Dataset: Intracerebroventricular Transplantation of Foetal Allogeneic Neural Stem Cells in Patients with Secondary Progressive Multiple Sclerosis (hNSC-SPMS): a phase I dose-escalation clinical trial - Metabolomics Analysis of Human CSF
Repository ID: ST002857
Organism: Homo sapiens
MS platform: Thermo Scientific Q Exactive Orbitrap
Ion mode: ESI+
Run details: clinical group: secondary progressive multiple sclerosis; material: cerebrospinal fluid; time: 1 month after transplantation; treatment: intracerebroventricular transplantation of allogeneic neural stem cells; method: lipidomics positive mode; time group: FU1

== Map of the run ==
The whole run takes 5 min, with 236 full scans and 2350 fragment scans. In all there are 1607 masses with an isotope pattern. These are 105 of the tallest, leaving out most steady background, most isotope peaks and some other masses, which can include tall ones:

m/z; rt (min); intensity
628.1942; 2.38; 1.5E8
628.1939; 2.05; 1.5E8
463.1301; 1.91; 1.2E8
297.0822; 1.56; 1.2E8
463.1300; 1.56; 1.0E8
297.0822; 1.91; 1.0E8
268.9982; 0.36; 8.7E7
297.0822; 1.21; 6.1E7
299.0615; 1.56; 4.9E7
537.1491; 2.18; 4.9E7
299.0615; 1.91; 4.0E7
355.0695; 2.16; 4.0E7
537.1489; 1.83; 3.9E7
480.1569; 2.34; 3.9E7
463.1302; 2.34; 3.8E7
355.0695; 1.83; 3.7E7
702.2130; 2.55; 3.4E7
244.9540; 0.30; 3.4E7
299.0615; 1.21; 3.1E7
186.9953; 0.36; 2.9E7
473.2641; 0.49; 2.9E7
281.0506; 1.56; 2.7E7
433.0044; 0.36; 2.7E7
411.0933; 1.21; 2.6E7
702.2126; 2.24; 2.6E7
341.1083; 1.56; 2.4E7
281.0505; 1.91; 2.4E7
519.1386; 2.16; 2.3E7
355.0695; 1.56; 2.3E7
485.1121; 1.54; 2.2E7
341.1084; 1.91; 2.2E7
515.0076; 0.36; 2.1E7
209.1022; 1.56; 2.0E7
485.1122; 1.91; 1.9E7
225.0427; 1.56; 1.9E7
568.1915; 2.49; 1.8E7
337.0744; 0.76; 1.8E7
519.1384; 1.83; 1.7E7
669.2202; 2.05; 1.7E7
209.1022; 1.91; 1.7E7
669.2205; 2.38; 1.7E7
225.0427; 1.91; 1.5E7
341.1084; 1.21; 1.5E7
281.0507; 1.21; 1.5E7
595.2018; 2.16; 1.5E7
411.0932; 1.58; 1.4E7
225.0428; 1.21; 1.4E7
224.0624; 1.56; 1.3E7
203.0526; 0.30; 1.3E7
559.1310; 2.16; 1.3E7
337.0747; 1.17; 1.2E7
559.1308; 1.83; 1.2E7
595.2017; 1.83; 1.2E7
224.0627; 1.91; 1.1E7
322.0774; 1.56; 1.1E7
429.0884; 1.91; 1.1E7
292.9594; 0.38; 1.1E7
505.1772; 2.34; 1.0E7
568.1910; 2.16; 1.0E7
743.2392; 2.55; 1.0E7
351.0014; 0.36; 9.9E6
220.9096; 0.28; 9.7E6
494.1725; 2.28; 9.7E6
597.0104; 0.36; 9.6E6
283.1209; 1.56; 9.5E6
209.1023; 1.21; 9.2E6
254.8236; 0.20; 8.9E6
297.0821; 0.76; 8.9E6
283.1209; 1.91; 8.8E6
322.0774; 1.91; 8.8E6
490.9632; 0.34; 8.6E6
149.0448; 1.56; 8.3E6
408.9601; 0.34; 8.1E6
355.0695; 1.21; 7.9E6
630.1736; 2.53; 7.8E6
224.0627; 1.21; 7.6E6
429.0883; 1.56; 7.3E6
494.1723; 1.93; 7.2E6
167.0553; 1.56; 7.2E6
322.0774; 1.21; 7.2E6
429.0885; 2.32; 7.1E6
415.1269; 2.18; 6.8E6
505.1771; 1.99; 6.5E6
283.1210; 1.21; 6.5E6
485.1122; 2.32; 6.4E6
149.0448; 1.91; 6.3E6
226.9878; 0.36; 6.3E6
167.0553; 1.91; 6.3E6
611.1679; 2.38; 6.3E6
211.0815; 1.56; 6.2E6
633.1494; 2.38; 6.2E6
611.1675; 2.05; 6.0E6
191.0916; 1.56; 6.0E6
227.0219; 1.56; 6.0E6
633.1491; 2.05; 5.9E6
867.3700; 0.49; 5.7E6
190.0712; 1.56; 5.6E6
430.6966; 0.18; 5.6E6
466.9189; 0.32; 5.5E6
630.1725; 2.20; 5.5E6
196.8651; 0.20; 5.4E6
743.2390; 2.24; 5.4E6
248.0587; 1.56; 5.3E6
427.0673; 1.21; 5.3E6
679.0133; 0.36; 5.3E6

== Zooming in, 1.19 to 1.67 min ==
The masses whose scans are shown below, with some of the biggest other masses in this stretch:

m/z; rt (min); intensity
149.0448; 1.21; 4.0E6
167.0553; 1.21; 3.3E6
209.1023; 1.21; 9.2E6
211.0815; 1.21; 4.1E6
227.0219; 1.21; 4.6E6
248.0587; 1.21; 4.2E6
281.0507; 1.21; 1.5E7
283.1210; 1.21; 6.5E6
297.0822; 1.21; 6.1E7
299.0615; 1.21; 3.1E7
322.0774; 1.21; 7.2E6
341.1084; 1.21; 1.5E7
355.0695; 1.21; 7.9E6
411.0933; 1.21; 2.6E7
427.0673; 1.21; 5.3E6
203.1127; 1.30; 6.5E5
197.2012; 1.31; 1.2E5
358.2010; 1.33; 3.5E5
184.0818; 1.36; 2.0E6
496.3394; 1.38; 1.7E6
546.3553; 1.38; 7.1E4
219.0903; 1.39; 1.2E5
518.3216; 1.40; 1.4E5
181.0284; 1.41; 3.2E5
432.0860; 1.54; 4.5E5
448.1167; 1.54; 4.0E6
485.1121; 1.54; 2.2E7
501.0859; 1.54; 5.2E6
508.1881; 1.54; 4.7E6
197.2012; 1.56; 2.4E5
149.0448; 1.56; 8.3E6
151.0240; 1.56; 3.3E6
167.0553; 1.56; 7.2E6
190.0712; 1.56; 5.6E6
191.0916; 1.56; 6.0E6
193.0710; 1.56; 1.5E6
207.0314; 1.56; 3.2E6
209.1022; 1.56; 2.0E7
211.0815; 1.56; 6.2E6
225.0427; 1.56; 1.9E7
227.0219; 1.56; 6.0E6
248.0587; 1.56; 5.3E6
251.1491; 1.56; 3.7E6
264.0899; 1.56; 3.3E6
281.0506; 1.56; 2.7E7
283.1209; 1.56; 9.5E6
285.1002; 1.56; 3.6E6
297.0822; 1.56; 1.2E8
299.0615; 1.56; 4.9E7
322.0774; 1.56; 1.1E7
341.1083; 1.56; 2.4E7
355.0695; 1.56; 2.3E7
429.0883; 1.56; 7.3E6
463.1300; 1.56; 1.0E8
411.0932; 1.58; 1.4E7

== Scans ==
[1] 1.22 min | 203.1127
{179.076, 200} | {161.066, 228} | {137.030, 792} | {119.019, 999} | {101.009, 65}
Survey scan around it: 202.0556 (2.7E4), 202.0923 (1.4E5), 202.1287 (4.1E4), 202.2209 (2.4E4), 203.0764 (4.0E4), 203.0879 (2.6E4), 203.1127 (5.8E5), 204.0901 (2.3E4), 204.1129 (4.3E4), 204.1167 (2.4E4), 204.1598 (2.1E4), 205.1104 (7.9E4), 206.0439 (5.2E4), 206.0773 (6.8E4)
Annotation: Likely magnesium adduct ion: MgC8H19O4+. (p = 0.80)

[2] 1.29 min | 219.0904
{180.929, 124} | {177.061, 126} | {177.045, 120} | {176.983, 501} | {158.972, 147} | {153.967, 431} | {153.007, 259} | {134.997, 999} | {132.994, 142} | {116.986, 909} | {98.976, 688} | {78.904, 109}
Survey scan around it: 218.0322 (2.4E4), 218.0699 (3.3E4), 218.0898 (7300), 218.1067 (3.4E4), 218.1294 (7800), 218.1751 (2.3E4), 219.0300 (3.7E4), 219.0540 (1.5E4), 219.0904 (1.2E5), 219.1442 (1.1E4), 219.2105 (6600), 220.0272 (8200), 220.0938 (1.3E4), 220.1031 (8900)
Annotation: Likely calcium adduct ion: CaC8H19O4+. (p = 0.91)

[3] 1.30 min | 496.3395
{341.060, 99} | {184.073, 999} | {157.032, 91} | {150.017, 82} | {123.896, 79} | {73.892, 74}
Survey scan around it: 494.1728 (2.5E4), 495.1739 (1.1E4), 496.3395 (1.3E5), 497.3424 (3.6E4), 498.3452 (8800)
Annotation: Ion formula probably C24H51NO7P+. (p = 0.74).
Peak assignments:
- 184.073 = C5H15NO4P+

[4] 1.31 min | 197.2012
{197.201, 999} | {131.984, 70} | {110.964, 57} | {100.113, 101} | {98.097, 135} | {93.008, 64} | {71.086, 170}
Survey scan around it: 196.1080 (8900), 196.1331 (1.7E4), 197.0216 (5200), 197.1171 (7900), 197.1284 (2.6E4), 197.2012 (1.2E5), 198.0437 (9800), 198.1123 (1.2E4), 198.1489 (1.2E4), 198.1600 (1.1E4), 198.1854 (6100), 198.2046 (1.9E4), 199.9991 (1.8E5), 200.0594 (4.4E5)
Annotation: Ion formula probably C12H25N2+. (p = 0.81).
Peak assignments:
- 197.201 = C12H25N2+ (precursor)
- 100.113 = C6H14N+
- 98.097 = C6H12N+
- 71.086 = C5H11+

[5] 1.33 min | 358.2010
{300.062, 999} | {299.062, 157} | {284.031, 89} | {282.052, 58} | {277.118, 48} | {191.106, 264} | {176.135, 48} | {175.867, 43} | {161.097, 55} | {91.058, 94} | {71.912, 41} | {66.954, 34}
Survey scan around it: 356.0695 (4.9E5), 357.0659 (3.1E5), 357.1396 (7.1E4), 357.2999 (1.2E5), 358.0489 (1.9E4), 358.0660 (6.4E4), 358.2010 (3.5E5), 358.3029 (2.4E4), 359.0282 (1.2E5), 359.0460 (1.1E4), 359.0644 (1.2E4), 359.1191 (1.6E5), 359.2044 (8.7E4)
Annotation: Ion formula probably C21H28NO4+. Much of the strong signal is not assigned to this ion.

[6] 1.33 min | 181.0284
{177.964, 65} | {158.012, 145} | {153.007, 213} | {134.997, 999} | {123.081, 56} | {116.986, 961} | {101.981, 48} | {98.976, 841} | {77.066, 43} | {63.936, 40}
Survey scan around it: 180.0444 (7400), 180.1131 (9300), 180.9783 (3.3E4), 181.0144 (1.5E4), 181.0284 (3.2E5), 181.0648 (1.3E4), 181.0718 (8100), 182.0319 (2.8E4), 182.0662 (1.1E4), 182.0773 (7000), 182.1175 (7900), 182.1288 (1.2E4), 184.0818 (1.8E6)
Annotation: Likely calcium adduct ion: CaC6H9N2O2+. (p = 0.89)

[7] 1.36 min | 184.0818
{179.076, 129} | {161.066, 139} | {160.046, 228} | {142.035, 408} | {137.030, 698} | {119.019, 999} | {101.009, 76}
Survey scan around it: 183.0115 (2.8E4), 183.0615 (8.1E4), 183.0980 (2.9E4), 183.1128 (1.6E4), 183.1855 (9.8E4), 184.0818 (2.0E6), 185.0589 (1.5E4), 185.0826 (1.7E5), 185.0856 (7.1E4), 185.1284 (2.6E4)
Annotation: Likely magnesium adduct ion: MgC7H14NO3+. (p = 0.67)

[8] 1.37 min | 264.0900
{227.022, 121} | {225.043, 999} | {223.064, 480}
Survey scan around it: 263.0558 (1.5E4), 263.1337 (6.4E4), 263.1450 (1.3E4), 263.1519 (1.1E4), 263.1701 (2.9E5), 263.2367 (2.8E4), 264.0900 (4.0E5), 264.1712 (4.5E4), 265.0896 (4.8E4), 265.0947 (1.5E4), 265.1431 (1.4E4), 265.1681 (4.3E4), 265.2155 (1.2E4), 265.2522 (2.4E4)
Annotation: Likely siloxane background ion. (p = 0.95)

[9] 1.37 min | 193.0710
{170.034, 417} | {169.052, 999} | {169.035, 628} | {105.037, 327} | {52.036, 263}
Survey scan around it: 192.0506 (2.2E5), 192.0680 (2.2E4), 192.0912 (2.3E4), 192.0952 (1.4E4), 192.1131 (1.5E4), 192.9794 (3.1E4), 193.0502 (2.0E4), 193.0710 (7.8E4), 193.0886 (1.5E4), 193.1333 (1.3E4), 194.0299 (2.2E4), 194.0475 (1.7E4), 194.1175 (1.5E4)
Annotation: Ion formula probably C7H13O6+. Much of the strong signal is not assigned to this ion. The spectrum may be mixed.

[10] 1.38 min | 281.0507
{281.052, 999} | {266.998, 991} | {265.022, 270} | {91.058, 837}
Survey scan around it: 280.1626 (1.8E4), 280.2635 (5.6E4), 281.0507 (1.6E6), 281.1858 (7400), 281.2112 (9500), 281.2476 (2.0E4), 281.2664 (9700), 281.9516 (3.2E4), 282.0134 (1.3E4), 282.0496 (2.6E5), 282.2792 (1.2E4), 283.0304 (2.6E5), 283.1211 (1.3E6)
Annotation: Likely siloxane background ion. (p = 0.95)

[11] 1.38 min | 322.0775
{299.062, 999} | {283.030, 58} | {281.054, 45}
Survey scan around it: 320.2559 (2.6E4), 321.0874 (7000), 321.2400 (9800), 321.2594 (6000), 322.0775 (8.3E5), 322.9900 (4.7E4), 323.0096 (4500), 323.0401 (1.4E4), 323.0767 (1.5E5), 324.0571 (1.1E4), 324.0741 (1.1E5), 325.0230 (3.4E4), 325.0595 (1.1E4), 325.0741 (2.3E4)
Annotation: Likely siloxane background ion. (p = 0.95)

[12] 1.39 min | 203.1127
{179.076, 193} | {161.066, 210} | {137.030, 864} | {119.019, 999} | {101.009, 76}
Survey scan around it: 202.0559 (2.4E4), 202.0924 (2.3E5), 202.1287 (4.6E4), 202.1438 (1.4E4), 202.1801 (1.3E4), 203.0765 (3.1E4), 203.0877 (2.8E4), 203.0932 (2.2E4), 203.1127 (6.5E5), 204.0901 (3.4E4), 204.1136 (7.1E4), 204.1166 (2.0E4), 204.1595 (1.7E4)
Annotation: Likely magnesium adduct ion: MgC8H19O4+. (p = 0.80)

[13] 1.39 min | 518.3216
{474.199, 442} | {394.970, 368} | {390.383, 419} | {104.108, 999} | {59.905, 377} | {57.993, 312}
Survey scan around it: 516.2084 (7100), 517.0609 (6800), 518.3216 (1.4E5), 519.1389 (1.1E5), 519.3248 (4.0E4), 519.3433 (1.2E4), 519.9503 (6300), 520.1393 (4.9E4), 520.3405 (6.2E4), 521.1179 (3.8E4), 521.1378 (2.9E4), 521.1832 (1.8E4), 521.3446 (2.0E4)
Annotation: A weak lead: LPC 16:0, C24H50NO7P, [M+Na]+. Much of the strong signal is not assigned to this ion.

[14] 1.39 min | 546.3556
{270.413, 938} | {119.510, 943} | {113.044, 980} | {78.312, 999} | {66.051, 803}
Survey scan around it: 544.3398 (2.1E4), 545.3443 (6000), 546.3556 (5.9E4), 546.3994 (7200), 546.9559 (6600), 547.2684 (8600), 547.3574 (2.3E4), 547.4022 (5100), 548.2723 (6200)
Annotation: Ion formula probably C28H53NO7P+. This scan alone may not settle the call. Much of the strong signal is not assigned to this ion.

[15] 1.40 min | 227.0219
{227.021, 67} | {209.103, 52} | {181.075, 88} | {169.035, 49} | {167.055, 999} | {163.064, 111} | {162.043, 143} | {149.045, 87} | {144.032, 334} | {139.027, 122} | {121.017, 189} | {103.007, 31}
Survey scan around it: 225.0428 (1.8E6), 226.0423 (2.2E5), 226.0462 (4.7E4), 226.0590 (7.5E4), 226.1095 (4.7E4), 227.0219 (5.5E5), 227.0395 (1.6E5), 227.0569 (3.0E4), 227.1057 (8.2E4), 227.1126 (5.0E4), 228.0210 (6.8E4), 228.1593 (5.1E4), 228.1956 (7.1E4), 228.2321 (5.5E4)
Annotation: Likely siloxane background ion. (p = 0.95)

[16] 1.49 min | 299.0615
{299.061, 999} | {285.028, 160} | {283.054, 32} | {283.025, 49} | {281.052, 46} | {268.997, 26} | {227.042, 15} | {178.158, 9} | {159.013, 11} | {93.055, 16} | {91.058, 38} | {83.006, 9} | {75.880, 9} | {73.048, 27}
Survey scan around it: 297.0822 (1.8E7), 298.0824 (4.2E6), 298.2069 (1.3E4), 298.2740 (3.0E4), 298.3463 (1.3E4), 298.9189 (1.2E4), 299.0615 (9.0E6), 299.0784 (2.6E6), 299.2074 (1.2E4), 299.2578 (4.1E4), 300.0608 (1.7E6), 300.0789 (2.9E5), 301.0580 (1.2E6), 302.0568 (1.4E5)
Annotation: Losses from the precursor: H2O to 281.052. Formula: undetermined. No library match.

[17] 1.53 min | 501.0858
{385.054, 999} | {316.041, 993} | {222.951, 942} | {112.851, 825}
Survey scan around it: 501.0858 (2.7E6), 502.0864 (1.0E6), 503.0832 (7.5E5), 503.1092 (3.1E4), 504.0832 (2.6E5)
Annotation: Ion formula probably C23H21F3KN2O3S+. Another ion of the same compound would help confirm this. (p = 0.88)

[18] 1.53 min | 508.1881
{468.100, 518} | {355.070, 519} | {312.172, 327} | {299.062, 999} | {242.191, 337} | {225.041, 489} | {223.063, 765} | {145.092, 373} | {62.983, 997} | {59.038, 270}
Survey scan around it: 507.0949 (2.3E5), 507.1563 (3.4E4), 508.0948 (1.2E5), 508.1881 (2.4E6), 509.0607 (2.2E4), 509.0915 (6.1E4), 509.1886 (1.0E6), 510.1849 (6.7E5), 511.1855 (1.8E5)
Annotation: Likely siloxane background ion. (p = 0.95)

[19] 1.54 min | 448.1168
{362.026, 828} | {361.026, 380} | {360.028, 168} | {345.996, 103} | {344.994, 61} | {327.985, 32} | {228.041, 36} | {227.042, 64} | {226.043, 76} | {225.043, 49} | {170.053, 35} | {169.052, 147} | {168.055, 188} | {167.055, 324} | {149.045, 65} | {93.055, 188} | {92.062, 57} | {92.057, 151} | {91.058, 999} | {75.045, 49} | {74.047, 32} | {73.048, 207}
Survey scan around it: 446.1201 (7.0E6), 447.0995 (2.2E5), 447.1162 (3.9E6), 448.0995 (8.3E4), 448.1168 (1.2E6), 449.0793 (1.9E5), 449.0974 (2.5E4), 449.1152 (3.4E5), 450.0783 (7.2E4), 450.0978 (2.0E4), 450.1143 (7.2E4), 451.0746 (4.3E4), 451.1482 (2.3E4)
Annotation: Likely metal adduct ion. (p = 0.54)

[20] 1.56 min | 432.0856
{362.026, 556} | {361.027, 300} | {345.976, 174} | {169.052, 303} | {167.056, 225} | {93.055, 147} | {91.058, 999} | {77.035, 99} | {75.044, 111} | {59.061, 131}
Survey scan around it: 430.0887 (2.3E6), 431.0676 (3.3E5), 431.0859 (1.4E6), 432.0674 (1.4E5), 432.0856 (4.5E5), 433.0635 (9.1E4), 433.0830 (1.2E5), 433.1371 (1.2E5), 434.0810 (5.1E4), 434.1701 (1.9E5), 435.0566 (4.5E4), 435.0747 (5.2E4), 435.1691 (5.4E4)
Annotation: Candidate ion formulas, none certain: C19H18N3O7S+ 0.17. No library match.

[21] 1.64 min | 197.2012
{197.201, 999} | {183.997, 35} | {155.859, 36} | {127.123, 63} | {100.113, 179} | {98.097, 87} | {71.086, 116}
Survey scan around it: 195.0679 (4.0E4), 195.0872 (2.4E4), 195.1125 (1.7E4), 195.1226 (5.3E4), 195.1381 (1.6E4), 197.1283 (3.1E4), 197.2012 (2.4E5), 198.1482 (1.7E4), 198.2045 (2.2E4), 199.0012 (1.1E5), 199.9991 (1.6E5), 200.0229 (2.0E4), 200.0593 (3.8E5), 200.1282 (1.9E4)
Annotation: Composition C12H25N2+; not identified further. (p = 0.99).
Peak assignments:
- 197.201 = C12H25N2+ (precursor)
- 127.123 = C7H15N2+
- 100.113 = C6H14N+
- 98.097 = C6H12N+
- 71.086 = C5H11+

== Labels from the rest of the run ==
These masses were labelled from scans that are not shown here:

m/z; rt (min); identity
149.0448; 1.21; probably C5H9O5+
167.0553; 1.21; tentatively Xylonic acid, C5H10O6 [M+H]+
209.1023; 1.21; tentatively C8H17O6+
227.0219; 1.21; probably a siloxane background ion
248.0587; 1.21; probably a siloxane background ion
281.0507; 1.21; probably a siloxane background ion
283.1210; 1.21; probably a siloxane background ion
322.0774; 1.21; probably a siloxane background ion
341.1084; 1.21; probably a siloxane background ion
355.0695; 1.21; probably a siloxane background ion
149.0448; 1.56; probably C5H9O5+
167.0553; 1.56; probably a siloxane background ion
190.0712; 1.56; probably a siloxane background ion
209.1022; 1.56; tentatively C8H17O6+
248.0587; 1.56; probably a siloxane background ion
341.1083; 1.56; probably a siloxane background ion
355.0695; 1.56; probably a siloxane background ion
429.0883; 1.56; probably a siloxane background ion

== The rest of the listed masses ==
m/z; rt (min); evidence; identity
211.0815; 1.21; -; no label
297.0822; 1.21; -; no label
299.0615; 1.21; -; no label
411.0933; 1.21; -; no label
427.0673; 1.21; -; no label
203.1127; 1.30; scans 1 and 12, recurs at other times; probably a magnesium adduct ion (perhaps background, or a peak's tail)
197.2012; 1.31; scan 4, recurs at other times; tentatively C12H25N2+ (perhaps background, or a peak's tail)
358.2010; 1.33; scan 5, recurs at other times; tentatively C21H28NO4+ (the spectrum may be mixed) (perhaps background, or a peak's tail)
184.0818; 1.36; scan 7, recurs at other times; probably a magnesium adduct ion (perhaps background, or a peak's tail)
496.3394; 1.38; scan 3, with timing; probably [M+H]+ of the molecule that gives 518.3216 (tentatively LPC 16:0)
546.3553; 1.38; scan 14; tentatively C28H53NO7P+ (the spectrum may be mixed)
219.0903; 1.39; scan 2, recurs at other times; probably a calcium adduct ion (perhaps background, or a peak's tail)
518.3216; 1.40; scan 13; tentatively LPC 16:0, C24H50NO7P [M+Na]+ (the spectrum may be mixed)
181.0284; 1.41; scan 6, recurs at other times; probably a calcium adduct ion (perhaps background, or a peak's tail)
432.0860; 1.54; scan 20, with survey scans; probably an isotope peak of 429.0883
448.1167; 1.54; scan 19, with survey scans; probably an isotope peak of 445.1195
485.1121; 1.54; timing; probably [M+Na]+ of the molecule that gives 501.0859 (tentatively C23H21F3N2O3S)
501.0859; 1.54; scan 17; tentatively C23H21F3KN2O3S+, which with 463.1300 and 485.1121 fits [M+K]+ of C23H21F3N2O3S
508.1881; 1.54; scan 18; probably a siloxane background ion
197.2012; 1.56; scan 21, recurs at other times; C12H25N2+ (perhaps background, or a peak's tail)
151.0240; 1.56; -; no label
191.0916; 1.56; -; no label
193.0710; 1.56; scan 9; tentatively C7H13O6+ (the spectrum may be mixed)
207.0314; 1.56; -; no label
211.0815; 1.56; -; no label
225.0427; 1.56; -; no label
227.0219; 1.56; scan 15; probably a siloxane background ion
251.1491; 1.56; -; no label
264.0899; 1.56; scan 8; probably a siloxane background ion
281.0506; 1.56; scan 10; probably a siloxane background ion
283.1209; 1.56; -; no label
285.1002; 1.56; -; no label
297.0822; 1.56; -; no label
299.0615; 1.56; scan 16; no label
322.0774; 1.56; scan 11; probably a siloxane background ion
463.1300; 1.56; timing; probably [M+H]+ of the molecule that gives 501.0859 (tentatively C23H21F3N2O3S)
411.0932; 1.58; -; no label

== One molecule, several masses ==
- At 1.40 min, 2 masses probably come from one molecule, tentatively LPC 16:0 (C24H50NO7P): 518.3216 [M+Na]+ and 496.3394 [M+H]+.
- At 1.54 min, 3 masses probably come from one molecule, C23H21F3N2O3S: 501.0859 [M+K]+, 463.1300 [M+H]+ and 485.1121 [M+Na]+.